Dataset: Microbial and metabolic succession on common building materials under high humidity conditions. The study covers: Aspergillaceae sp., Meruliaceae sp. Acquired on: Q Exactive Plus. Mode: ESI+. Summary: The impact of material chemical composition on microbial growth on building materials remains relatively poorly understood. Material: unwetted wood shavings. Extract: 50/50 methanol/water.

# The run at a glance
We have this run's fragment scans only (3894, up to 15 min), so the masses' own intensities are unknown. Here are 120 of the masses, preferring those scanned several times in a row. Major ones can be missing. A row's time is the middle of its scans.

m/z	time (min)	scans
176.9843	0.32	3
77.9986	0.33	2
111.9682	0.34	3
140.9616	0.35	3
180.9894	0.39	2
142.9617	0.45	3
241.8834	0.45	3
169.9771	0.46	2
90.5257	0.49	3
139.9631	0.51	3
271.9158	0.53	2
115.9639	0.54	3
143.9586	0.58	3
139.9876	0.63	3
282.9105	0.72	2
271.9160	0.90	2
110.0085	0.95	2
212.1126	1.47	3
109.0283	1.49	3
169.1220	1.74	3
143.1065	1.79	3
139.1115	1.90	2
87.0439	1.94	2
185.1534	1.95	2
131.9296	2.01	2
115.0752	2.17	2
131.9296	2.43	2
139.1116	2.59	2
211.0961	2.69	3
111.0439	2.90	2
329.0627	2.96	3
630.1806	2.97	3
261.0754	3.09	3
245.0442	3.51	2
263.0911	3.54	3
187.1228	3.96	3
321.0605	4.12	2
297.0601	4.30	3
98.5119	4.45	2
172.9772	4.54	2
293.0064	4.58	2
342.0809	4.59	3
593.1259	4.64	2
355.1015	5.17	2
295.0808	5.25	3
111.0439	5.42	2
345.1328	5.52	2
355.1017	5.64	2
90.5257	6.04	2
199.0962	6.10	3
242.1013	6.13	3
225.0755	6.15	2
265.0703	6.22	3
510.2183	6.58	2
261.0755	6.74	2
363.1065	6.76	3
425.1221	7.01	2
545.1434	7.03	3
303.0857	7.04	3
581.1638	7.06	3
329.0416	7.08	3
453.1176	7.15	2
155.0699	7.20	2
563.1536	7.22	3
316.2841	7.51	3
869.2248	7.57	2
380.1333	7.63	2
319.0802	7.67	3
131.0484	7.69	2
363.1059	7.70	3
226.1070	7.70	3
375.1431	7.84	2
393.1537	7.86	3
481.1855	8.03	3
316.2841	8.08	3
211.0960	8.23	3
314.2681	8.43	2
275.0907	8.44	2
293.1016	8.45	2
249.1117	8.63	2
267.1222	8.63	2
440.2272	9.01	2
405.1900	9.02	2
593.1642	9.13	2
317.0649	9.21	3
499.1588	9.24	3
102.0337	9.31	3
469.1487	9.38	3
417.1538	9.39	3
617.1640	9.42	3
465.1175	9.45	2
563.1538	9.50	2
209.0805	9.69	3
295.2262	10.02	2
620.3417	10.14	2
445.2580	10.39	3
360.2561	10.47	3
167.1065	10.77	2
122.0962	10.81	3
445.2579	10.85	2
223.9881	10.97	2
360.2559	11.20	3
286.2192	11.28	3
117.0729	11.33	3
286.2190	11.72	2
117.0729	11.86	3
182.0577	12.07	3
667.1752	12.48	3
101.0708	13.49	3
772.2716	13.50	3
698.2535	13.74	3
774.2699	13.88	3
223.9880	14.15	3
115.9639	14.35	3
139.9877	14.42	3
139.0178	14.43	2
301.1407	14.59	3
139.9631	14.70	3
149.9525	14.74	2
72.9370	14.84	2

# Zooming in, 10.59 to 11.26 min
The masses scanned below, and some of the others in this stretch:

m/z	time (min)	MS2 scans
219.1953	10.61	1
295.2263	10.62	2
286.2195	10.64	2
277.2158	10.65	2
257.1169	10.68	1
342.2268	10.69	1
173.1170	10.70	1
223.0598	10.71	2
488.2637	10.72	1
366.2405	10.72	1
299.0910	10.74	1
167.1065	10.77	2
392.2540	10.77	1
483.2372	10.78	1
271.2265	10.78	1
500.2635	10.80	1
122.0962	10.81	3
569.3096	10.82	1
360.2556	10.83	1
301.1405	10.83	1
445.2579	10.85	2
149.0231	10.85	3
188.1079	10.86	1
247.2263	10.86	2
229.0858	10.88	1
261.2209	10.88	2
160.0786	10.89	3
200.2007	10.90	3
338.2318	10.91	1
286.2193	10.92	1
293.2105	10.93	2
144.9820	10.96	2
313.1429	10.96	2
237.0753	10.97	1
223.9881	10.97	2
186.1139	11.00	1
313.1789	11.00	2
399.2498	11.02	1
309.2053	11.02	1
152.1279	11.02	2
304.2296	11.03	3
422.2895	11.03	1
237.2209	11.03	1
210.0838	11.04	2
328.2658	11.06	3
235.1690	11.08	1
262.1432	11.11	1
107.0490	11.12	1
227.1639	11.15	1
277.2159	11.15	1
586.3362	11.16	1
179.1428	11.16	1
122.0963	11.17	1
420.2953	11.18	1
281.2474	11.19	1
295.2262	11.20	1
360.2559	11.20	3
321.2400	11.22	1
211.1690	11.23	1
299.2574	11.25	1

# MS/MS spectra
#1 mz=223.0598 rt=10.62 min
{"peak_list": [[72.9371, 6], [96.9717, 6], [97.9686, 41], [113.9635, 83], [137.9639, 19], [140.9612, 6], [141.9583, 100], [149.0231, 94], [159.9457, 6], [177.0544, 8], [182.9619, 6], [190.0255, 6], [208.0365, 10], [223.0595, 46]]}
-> Ion C11H11O5+, likely [M+H]+ of C11H10O5; structure open. Much of the strong signal is not assigned to this ion.

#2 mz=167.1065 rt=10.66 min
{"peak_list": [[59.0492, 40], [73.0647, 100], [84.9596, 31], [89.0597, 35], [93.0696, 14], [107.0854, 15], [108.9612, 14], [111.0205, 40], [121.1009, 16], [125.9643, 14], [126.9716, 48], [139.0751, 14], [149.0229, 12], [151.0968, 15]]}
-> Ion formula C10H15O2+; adduct and structure open. Confidence 0.93.
Peak formulas, by exact mass:
  59.0492: C3H7O+
  73.0647: C4H9O+
  93.0696: C7H9+
  107.0854: C8H11+
  121.1009: C9H13+
  139.0751: C8H11O2+

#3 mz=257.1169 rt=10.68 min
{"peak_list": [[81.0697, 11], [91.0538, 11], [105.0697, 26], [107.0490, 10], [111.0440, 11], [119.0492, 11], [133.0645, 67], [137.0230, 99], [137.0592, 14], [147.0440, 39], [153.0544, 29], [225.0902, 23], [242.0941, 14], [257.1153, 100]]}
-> Ion formula C16H17O3+; adduct and structure open. Confidence 1.00.
Peak formulas, by exact mass:
  81.0697: C6H9+
  91.0538: C7H7+
  105.0697: C8H9+
  107.0490: C7H7O+
  111.0440: C6H7O2+
  119.0492: C8H7O+
  133.0645: C9H9O+
  137.0230: C7H5O3+
  137.0592: C8H9O2+
  147.0440: C9H7O2+
  153.0544: C8H9O3+
  225.0902: C15H13O2+
  242.0941: C15H14O3+•
  257.1153: precursor

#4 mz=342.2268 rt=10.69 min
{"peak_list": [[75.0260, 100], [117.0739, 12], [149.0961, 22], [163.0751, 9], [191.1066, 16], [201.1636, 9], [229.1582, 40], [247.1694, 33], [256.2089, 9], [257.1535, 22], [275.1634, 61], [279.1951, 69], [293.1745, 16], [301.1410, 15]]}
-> Ion C18H32NO5+, likely [M+NH4]+ of C18H28O5; structure open. Confidence 0.82.
Peak formulas, by exact mass:
  149.0961: C10H13O+
  163.0751: C10H11O2+
  201.1636: C15H21+
  229.1582: C16H21O+
  247.1694: C16H23O2+
  257.1535: C17H21O2+
  275.1634: C17H23O3+
  279.1951: C17H27O3+
  293.1745: C17H25O4+

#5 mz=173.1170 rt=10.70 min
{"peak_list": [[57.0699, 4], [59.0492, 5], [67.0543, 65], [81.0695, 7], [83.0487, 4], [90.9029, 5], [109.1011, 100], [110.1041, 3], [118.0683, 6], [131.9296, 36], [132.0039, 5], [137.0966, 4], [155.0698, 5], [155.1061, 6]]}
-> Ion C9H17O3+, likely [M+H]+ of C9H16O3; structure open. Confidence 0.93.
Peak formulas, by exact mass:
  59.0492: C3H7O+
  67.0543: C5H7+
  81.0695: C6H9+
  83.0487: C5H7O+
  109.1011: C8H13+
  137.0966: C9H13O+
  155.1061: C9H15O2+
Chance of each structure for C9H16O3 [M+H]+:
  FA 9:1+1O, O=CCCCCCCCC(=O)O, p=5%
  8-oxo-nonanoic acid, CC(=O)CCCCCCC(=O)O, p=5%
  other, p=90%

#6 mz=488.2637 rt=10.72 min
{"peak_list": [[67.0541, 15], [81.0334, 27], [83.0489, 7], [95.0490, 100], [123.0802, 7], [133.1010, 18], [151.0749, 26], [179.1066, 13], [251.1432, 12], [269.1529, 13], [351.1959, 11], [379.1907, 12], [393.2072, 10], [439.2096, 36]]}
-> Tentatively Methyl angolensate, C=C1C2CCC3(C)C(c4ccoc4)OC(=O)CC13OC1CC(=O)C(C)(C)C(CC(=O)OC)C12C or a related isomer (C27H34O7, [M+NH4]+). Confidence 0.50. Class: Prenol lipids.
Peak formulas, by exact mass:
  67.0541: C5H7+
  81.0334: C5H5O+
  83.0489: C5H7O+
  95.0490: C6H7O+
  123.0802: C8H11O+
  133.1010: C10H13+
  151.0749: C9H11O2+
  179.1066: C11H15O2+
  251.1432: C18H19O+
  269.1529: C18H21O2+
  351.1959: C23H27O3+
  379.1907: C24H27O4+
  439.2096: C26H31O6+

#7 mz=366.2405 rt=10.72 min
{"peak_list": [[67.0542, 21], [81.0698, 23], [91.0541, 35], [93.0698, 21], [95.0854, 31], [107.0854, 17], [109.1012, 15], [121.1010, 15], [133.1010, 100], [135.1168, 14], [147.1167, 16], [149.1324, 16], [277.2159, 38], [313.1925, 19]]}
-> Best ion formula, uncertain: C18H37ClNO4+. Confidence 0.74.
Peak formulas, by exact mass:
  67.0542: C5H7+
  81.0698: C6H9+
  91.0541: C7H7+
  93.0698: C7H9+
  95.0854: C7H11+
  107.0854: C8H11+
  109.1012: C8H13+
  121.1010: C9H13+
  133.1010: C10H13+
  135.1168: C10H15+
  147.1167: C11H15+
  149.1324: C11H17+
  313.1925: C18H30ClO2+

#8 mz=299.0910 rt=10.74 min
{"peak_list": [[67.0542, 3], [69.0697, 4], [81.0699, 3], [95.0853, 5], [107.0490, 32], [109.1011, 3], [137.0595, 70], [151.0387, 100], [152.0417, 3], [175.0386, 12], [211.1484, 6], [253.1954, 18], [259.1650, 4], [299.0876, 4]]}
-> [M+H]+ of C17H14O5; probably Pterocarpin methylether, COc1ccc2c(c1)OCC1c3cc4c(cc3OC21)OCO4 or a near isomer. Confidence 0.70. Class: Isoflavonoids.
Peak formulas, by exact mass:
  69.0697: C5H9+
  107.0490: C7H7O+
  137.0595: C8H9O2+
  151.0387: C8H7O3+
  175.0386: C10H7O3+
  299.0876: precursor
Chance of each structure for C17H14O5 [M+H]+:
  Pterocarpin methylether, COc1ccc2c(c1)OCC1c3cc4c(cc3OC21)OCO4, p=12%
  COc1ccc2c(c1)C1COc3cc4c(cc3C1O2)OCO4, p=6%
  COc1ccc2c(c1)OCC1c3ccc4c(c3OC21)OCO4, p=4%
  other, p=78%

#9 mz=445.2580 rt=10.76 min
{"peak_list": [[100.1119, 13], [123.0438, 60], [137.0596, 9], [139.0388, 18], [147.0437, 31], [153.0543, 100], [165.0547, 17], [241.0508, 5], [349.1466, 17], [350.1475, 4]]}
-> Ion C26H37O6+, likely [M+H]+ of C26H36O6; structure open. Confidence 0.72.
Peak formulas, by exact mass:
  123.0438: C7H7O2+
  137.0596: C8H9O2+
  139.0388: C7H7O3+
  147.0437: C9H7O2+
  153.0543: C8H9O3+
  165.0547: C9H9O3+

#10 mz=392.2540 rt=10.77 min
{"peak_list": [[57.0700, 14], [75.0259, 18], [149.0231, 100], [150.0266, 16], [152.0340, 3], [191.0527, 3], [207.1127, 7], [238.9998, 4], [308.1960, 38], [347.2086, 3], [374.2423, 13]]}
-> Ion C21H34N3O4+, likely [M+H]+ of C21H33N3O4; structure open. Confidence 0.83.
Peak formulas, by exact mass:
  57.0700: C4H9+
  149.0231: C8H5O3+
  207.1127: C11H15N2O2+
  308.1960: C16H26N3O3+
  374.2423: C21H32N3O3+
Chance of each structure for C21H33N3O4 [M+H]+:
  CC(C)(C)C(=O)Nc1cc(NC(=O)C(C)(C)C)c(O)c(NC(=O)C(C)(C)C)c1 (in silico), p=19%
  other, p=81%

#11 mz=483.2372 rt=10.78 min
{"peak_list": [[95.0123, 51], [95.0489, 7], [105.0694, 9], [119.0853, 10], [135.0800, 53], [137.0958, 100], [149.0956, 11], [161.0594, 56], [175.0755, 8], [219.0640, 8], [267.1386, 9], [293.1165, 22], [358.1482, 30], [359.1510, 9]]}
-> [M+H]+ of C28H34O7: Gedunin, CC(=O)OC1CC2C(C)(C)C(=O)C=CC2(C)C2CCC3(C)C(c4ccoc4)OC(=O)C4OC43C12C, or an isomer much like it. Confidence 0.91.
Peak formulas, by exact mass:
  95.0123: C5H3O2+
  95.0489: C6H7O+
  105.0694: C8H9+
  119.0853: C9H11+
  135.0800: C9H11O+
  137.0958: C9H13O+
  149.0956: C10H13O+
  161.0594: C10H9O2+
  175.0755: C11H11O2+
  219.0640: C12H11O4+
  267.1386: C18H19O2+
  293.1165: C19H17O3+
Chance of each structure for C28H34O7 [M+H]+:
  Gedunin, CC(=O)OC1CC2C(C)(C)C(=O)C=CC2(C)C2CCC3(C)C(c4ccoc4)OC(=O)C4OC43C12C, p=15%
  CC(=O)OC1CC2C(C)(C)C=CC(=O)C2(C)C2CCC3(C)C(c4ccoc4)OC(=O)C4OC43C12C, p=5%
  other, p=80%

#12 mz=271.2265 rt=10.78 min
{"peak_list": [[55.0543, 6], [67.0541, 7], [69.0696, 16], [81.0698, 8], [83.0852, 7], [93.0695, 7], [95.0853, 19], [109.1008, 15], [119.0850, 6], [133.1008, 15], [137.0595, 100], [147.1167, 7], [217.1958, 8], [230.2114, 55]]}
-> Ion formula C16H31O3+; adduct and structure open.

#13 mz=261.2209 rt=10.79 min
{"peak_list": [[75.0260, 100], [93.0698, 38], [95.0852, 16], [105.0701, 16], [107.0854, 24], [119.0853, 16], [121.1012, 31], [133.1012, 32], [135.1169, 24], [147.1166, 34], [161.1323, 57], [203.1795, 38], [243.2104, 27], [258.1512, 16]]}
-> Ion formula C18H29O+; adduct and structure open. Confidence 1.00.
Peak formulas, by exact mass:
  93.0698: C7H9+
  95.0852: C7H11+
  105.0701: C8H9+
  107.0854: C8H11+
  119.0853: C9H11+
  121.1012: C9H13+
  133.1012: C10H13+
  135.1169: C10H15+
  147.1166: C11H15+
  161.1323: C12H17+
  203.1795: C15H23+
  243.2104: C18H27+

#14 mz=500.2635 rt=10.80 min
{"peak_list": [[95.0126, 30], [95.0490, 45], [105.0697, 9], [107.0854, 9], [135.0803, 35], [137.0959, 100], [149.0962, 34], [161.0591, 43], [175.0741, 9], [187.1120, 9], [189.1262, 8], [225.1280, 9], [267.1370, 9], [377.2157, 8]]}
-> Comes out with scan 11, and the two masses fit one molecule, C28H34O7, as [M+H]+ there and [M+NH4]+ here. Tentatively Gedunin, CC(=O)OC1CC2C(C)(C)C(=O)C=CC2(C)C2CCC3(C)C(c4ccoc4)OC(=O)C4OC43C12C or a related isomer (C28H34O7, [M+NH4]+). Confidence 0.67.
Peak formulas, by exact mass:
  95.0126: C5H3O2+
  95.0490: C6H7O+
  105.0697: C8H9+
  107.0854: C8H11+
  135.0803: C9H11O+
  137.0959: C9H13O+
  149.0962: C10H13O+
  161.0591: C10H9O2+
  175.0741: C11H11O2+
  187.1120: C13H15O+
  189.1262: C13H17O+
  225.1280: C16H17O+
  267.1370: C18H19O2+
Chance of each structure for C28H34O7 [M+NH4]+:
  Gedunin, CC(=O)OC1CC2C(C)(C)C(=O)C=CC2(C)C2CCC3(C)C(c4ccoc4)OC(=O)C4OC43C12C, p=16%
  CC(=O)OC1CC2C(C)(C)C=CC(=O)C2(C)C2CCC3(C)C(c4ccoc4)OC(=O)C4OC43C12C, p=4%
  other, p=80%

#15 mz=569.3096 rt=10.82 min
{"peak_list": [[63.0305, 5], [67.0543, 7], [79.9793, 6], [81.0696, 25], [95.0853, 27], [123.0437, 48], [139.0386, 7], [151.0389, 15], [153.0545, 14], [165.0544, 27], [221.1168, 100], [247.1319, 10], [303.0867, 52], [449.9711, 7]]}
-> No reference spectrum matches. Tentative formulas, best first: C33H45O8+ 0.83; C26H50O11P+ 0.08. Assuming C33H45O8+: assigned product ions: 303.0867 C16H15O6+, 247.1319 C15H19O3+, 221.1168 C13H17O3+, 165.0544 C9H9O3+, 153.0545 C8H9O3+, 151.0389 C8H7O3+, 139.0386 C7H7O3+, 123.0437 C7H7O2+, 95.0853 C7H11+, 81.0696 C6H9+, 67.0543 C5H7+.

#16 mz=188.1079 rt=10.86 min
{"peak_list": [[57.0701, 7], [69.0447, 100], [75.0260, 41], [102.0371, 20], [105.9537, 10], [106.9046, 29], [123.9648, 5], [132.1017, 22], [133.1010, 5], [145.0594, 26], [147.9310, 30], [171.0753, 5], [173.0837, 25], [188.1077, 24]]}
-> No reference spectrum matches. Formula: undetermined. Small ions: 133.1010 C10H13+.

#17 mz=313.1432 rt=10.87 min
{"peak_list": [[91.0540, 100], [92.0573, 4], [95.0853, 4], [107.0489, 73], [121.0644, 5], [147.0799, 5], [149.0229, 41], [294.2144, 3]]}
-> Ion formula C19H21O4+; adduct and structure open. Confidence 1.00.
Peak formulas, by exact mass:
  91.0540: C7H7+
  95.0853: C7H11+
  107.0489: C7H7O+
  121.0644: C8H9O+
  147.0799: C10H11O+
  149.0229: C8H5O3+

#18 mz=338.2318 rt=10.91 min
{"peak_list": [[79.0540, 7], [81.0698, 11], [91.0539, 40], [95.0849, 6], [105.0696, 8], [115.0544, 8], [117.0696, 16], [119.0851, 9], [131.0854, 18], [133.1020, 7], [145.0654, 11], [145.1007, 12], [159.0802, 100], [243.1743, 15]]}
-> Ion formula C19H32NO4+; adduct and structure open. Confidence 1.00. Class: Fatty Acyls.
Peak formulas, by exact mass:
  79.0540: C6H7+
  81.0698: C6H9+
  91.0539: C7H7+
  95.0849: C7H11+
  105.0696: C8H9+
  115.0544: C9H7+
  117.0696: C9H9+
  119.0851: C9H11+
  131.0854: C10H11+
  145.0654: C10H9O+
  145.1007: C11H13+
  159.0802: C11H11O+
  243.1743: C17H23O+

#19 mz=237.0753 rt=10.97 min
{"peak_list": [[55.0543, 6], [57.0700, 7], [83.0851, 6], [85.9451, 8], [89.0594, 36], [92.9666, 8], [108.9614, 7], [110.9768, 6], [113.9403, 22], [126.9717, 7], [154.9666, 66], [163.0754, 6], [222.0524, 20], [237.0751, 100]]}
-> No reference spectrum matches. Formula: undetermined. Small ions: 89.0594 C4H9O2+, 83.0851 C6H11+, 57.0700 C4H9+, 55.0543 C4H7+. Often a marker: 89.0594 (polyethylene glycol unit); isomers are possible.

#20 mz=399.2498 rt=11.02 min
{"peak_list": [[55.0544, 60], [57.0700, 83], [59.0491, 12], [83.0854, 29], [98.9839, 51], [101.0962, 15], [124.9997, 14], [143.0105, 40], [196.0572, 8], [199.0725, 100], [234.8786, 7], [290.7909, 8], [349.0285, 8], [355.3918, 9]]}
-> [M+H]+ of Tri(butoxyethyl)phosphate (C18H39O7P); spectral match. CCCCOCCOP(=O)(OCCOCCCC)OCCOCCCC. Compound class: Organic phosphoric acids and derivatives.
Peak formulas, by exact mass:
  55.0544: C4H7+
  57.0700: C4H9+
  59.0491: C3H7O+
  83.0854: C6H11+
  98.9839: H4O4P+
  101.0962: C6H13O+
  124.9997: C2H6O4P+
  143.0105: C2H8O5P+
  199.0725: C6H16O5P+

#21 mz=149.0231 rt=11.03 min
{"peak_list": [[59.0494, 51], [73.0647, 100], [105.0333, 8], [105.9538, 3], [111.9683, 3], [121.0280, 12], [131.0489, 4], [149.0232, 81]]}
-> Ion formula C8H5O3+; adduct and structure open. This scan alone may not settle the call. Much of the strong signal is not assigned to this ion.

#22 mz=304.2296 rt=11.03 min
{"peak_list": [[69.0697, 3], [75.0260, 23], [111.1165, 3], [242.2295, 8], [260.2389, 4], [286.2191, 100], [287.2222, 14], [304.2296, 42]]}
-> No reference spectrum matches. Tentative formulas, best first: C16H34NO2S+ 0.39. Losses from the precursor: H2O to 286.2191.

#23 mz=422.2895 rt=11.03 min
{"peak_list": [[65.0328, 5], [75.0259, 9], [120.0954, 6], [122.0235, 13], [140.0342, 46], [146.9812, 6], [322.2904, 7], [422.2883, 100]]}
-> Best ion formula, uncertain: C24H40NO5+. Confidence 0.85. Class: Benzene and substituted derivatives.
Peak formulas, by exact mass:
  122.0235: C6H4NO2+
  140.0342: C6H6NO3+
  422.2883: precursor
Chance of each structure for C24H39NO5 [M+H]+:
  18-(4-nitrophenoxy)octadecanoic acid, O=C(O)CCCCCCCCCCCCCCCCCOc1ccc([N+](=O)[O-])cc1, p=26%
  2-(4-nitrophenoxy)ethyl hexadecanoate, CCCCCCCCCCCCCCCC(=O)OCCOc1ccc([N+](=O)[O-])cc1, p=3%
  other, p=71%

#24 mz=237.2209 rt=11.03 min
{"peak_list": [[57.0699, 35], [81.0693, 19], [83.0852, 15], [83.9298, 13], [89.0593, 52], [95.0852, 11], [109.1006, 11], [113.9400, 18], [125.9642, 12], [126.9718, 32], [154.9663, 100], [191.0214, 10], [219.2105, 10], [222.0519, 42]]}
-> Ion C16H29O+, likely [M+H]+ of C16H28O; structure open.

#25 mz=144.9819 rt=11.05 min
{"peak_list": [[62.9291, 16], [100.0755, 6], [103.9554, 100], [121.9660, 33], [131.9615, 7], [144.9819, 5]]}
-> Reads as inorganic or metal-containing ion. Confidence 0.80.

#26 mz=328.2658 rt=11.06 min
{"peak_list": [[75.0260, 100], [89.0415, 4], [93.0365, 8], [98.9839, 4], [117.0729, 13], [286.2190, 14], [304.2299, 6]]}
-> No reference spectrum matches. Tentative formulas, best first: C19H38NOS+ 0.15. Losses from the precursor: C3H6 to 286.2190.

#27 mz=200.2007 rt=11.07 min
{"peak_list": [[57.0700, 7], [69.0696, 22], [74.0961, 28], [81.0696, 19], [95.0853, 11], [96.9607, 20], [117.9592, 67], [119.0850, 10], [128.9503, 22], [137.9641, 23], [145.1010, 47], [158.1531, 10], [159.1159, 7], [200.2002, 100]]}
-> Ion C12H26NO+, likely [M+H]+ of C12H25NO; structure open. Much of the strong signal is not assigned to this ion.

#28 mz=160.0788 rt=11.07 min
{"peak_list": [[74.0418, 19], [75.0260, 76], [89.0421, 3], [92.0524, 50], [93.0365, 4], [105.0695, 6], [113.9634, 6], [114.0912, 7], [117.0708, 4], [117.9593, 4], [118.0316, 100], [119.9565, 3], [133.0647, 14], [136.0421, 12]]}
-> Best ion formula, uncertain: C7H14NOS+. Confidence 0.57.
Peak formulas, by exact mass:
  75.0260: C3H7S+
  92.0524: C3H10NS+
  114.0912: C6H12NO+
  118.0316: C4H8NOS+

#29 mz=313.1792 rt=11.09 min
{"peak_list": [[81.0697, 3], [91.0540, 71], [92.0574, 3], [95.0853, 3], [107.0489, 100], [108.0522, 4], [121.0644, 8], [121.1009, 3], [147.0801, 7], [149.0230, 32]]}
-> Best ion formula, uncertain: C20H25O3+. Confidence 0.85.
Peak formulas, by exact mass:
  91.0540: C7H7+
  107.0489: C7H7O+
  121.0644: C8H9O+
  147.0801: C10H11O+
  149.0230: C8H5O3+

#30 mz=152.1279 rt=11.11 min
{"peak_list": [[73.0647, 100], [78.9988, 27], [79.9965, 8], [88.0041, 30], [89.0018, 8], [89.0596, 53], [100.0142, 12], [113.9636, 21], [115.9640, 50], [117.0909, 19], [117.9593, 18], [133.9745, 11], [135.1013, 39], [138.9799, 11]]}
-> Tentatively 2-(2-Ethoxyethoxy)ethanol, CCOCCOCCO (C6H14O3, [M+NH4]+). Confidence 0.67. Class: Organooxygen compounds.
Peak formulas, by exact mass:
  73.0647: C4H9O+
  89.0596: C4H9O2+
  117.0909: C6H13O2+
  135.1013: C6H15O3+
Chance of each structure for C6H14O3 [M+NH4]+:
  2-(2-Ethoxyethoxy)ethanol, CCOCCOCCO, p=67%
  other, p=33%

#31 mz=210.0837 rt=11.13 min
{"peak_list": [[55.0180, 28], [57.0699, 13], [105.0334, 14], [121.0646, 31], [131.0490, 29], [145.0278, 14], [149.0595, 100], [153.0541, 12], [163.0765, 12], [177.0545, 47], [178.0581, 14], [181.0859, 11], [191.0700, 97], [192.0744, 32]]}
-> Tentatively Sinapaldehyde, COc1cc(C=CC=O)cc(OC)c1O (C11H12O4, [M+H]+). What was isolated is the M+1 isotope of that ion. Confidence 0.69.

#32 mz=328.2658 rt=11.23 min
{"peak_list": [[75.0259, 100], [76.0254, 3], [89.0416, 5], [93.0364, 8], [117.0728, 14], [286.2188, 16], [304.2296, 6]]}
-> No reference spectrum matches. Tentative formulas, best first: C19H38NOS+ 0.56. Top candidate: [M+H]+ of C19H37NOS. Assuming C19H38NOS+: peaks explained: 286.2188 C16H32NOS+, 117.0728 C6H13S+, 93.0364 C3H9OS+, 89.0416 C4H9S+, 75.0259 C3H7S+. Losses from the precursor: C3H6 to 286.2188.

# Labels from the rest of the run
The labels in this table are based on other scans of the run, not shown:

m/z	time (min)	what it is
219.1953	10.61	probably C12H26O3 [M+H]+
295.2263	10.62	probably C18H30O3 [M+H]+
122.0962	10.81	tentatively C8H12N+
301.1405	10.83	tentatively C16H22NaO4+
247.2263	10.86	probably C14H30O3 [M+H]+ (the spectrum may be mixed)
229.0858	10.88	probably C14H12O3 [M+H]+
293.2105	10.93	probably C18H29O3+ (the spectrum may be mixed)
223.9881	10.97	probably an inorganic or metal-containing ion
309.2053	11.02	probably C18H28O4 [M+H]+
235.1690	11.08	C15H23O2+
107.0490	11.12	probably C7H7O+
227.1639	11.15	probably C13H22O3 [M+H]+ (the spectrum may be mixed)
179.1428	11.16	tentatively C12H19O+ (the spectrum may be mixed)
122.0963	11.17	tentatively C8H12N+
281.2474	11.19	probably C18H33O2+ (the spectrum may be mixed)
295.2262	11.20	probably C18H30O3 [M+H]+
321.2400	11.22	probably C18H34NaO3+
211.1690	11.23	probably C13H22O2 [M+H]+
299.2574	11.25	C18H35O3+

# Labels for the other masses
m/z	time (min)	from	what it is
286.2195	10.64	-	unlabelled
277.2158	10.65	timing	probably [M+H-H2O]+ of the molecule that gives 295.2263 (C18H30O3)
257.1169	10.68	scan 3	C16H17O3+
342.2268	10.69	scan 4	probably C18H28O5 [M+NH4]+
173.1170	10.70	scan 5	probably C9H16O3 [M+H]+
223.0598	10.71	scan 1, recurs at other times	probably C11H10O5 [M+H]+ (the spectrum may be mixed) (perhaps background, or a peak's tail)
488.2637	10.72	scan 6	tentatively Methyl angolensate or an isomer, C27H34O7 [M+NH4]+
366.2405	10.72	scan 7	tentatively C18H37ClNO4+
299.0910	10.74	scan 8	likely Pterocarpin methylether or an isomer, C17H14O5 [M+H]+
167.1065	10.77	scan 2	C10H15O2+
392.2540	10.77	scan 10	probably C21H33N3O4 [M+H]+
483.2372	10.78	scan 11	Gedunin or an isomer, C28H34O7 [M+H]+
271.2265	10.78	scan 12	probably C16H31O3+
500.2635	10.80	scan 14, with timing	probably [M+NH4]+ of the molecule that gives 483.2372 (Gedunin or an isomer)
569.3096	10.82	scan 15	unlabelled
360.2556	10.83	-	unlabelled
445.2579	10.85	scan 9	probably C26H36O6 [M+H]+
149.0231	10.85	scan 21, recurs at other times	probably C8H5O3+ (the spectrum may be mixed) (perhaps background, or a peak's tail)
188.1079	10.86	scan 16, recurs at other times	unlabelled (perhaps background, or a peak's tail)
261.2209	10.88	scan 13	C18H29O+
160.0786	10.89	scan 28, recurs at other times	tentatively C7H14NOS+ (perhaps background, or a peak's tail)
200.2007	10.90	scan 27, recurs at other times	probably C12H25NO [M+H]+ (the spectrum may be mixed) (perhaps background, or a peak's tail)
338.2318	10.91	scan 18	C19H32NO4+
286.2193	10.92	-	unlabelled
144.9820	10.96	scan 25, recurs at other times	probably an inorganic or metal-containing ion (perhaps background, or a peak's tail)
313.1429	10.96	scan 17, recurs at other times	C19H21O4+ (perhaps background, or a peak's tail)
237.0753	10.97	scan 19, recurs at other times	unlabelled (perhaps background, or a peak's tail)
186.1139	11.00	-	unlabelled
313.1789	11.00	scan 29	tentatively C20H25O3+
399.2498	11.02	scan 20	putatively Tri(butoxyethyl)phosphate, C18H39O7P [M+H]+, usually a lab contaminant
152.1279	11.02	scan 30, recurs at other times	tentatively 2-(2-Ethoxyethoxy)ethanol, C6H14O3 [M+NH4]+, usually a lab contaminant (perhaps background, or a peak's tail)
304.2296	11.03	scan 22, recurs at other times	unlabelled (perhaps background, or a peak's tail)
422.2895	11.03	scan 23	tentatively C24H40NO5+
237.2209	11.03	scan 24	probably C16H28O [M+H]+
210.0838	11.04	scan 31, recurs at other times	perhaps an isotope peak of C11H13O4+ (perhaps background, or a peak's tail)
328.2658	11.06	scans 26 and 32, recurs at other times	unlabelled (perhaps background, or a peak's tail)
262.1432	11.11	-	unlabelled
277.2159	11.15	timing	probably [M+H-H2O]+ of the molecule that gives 295.2262 (C18H30O3)
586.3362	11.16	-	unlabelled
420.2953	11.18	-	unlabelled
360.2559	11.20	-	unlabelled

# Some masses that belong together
- At 10.62 min, 2 masses probably come from one molecule, C18H30O3: 295.2263 [M+H]+ and 277.2158 [M+H-H2O]+.
- At 10.78 min, 2 masses probably come from one molecule, Gedunin or an isomer (C28H34O7): 483.2372 [M+H]+ and 500.2635 [M+NH4]+.
- At 11.20 min, 2 masses probably come from one molecule, C18H30O3: 295.2262 [M+H]+ and 277.2159 [M+H-H2O]+.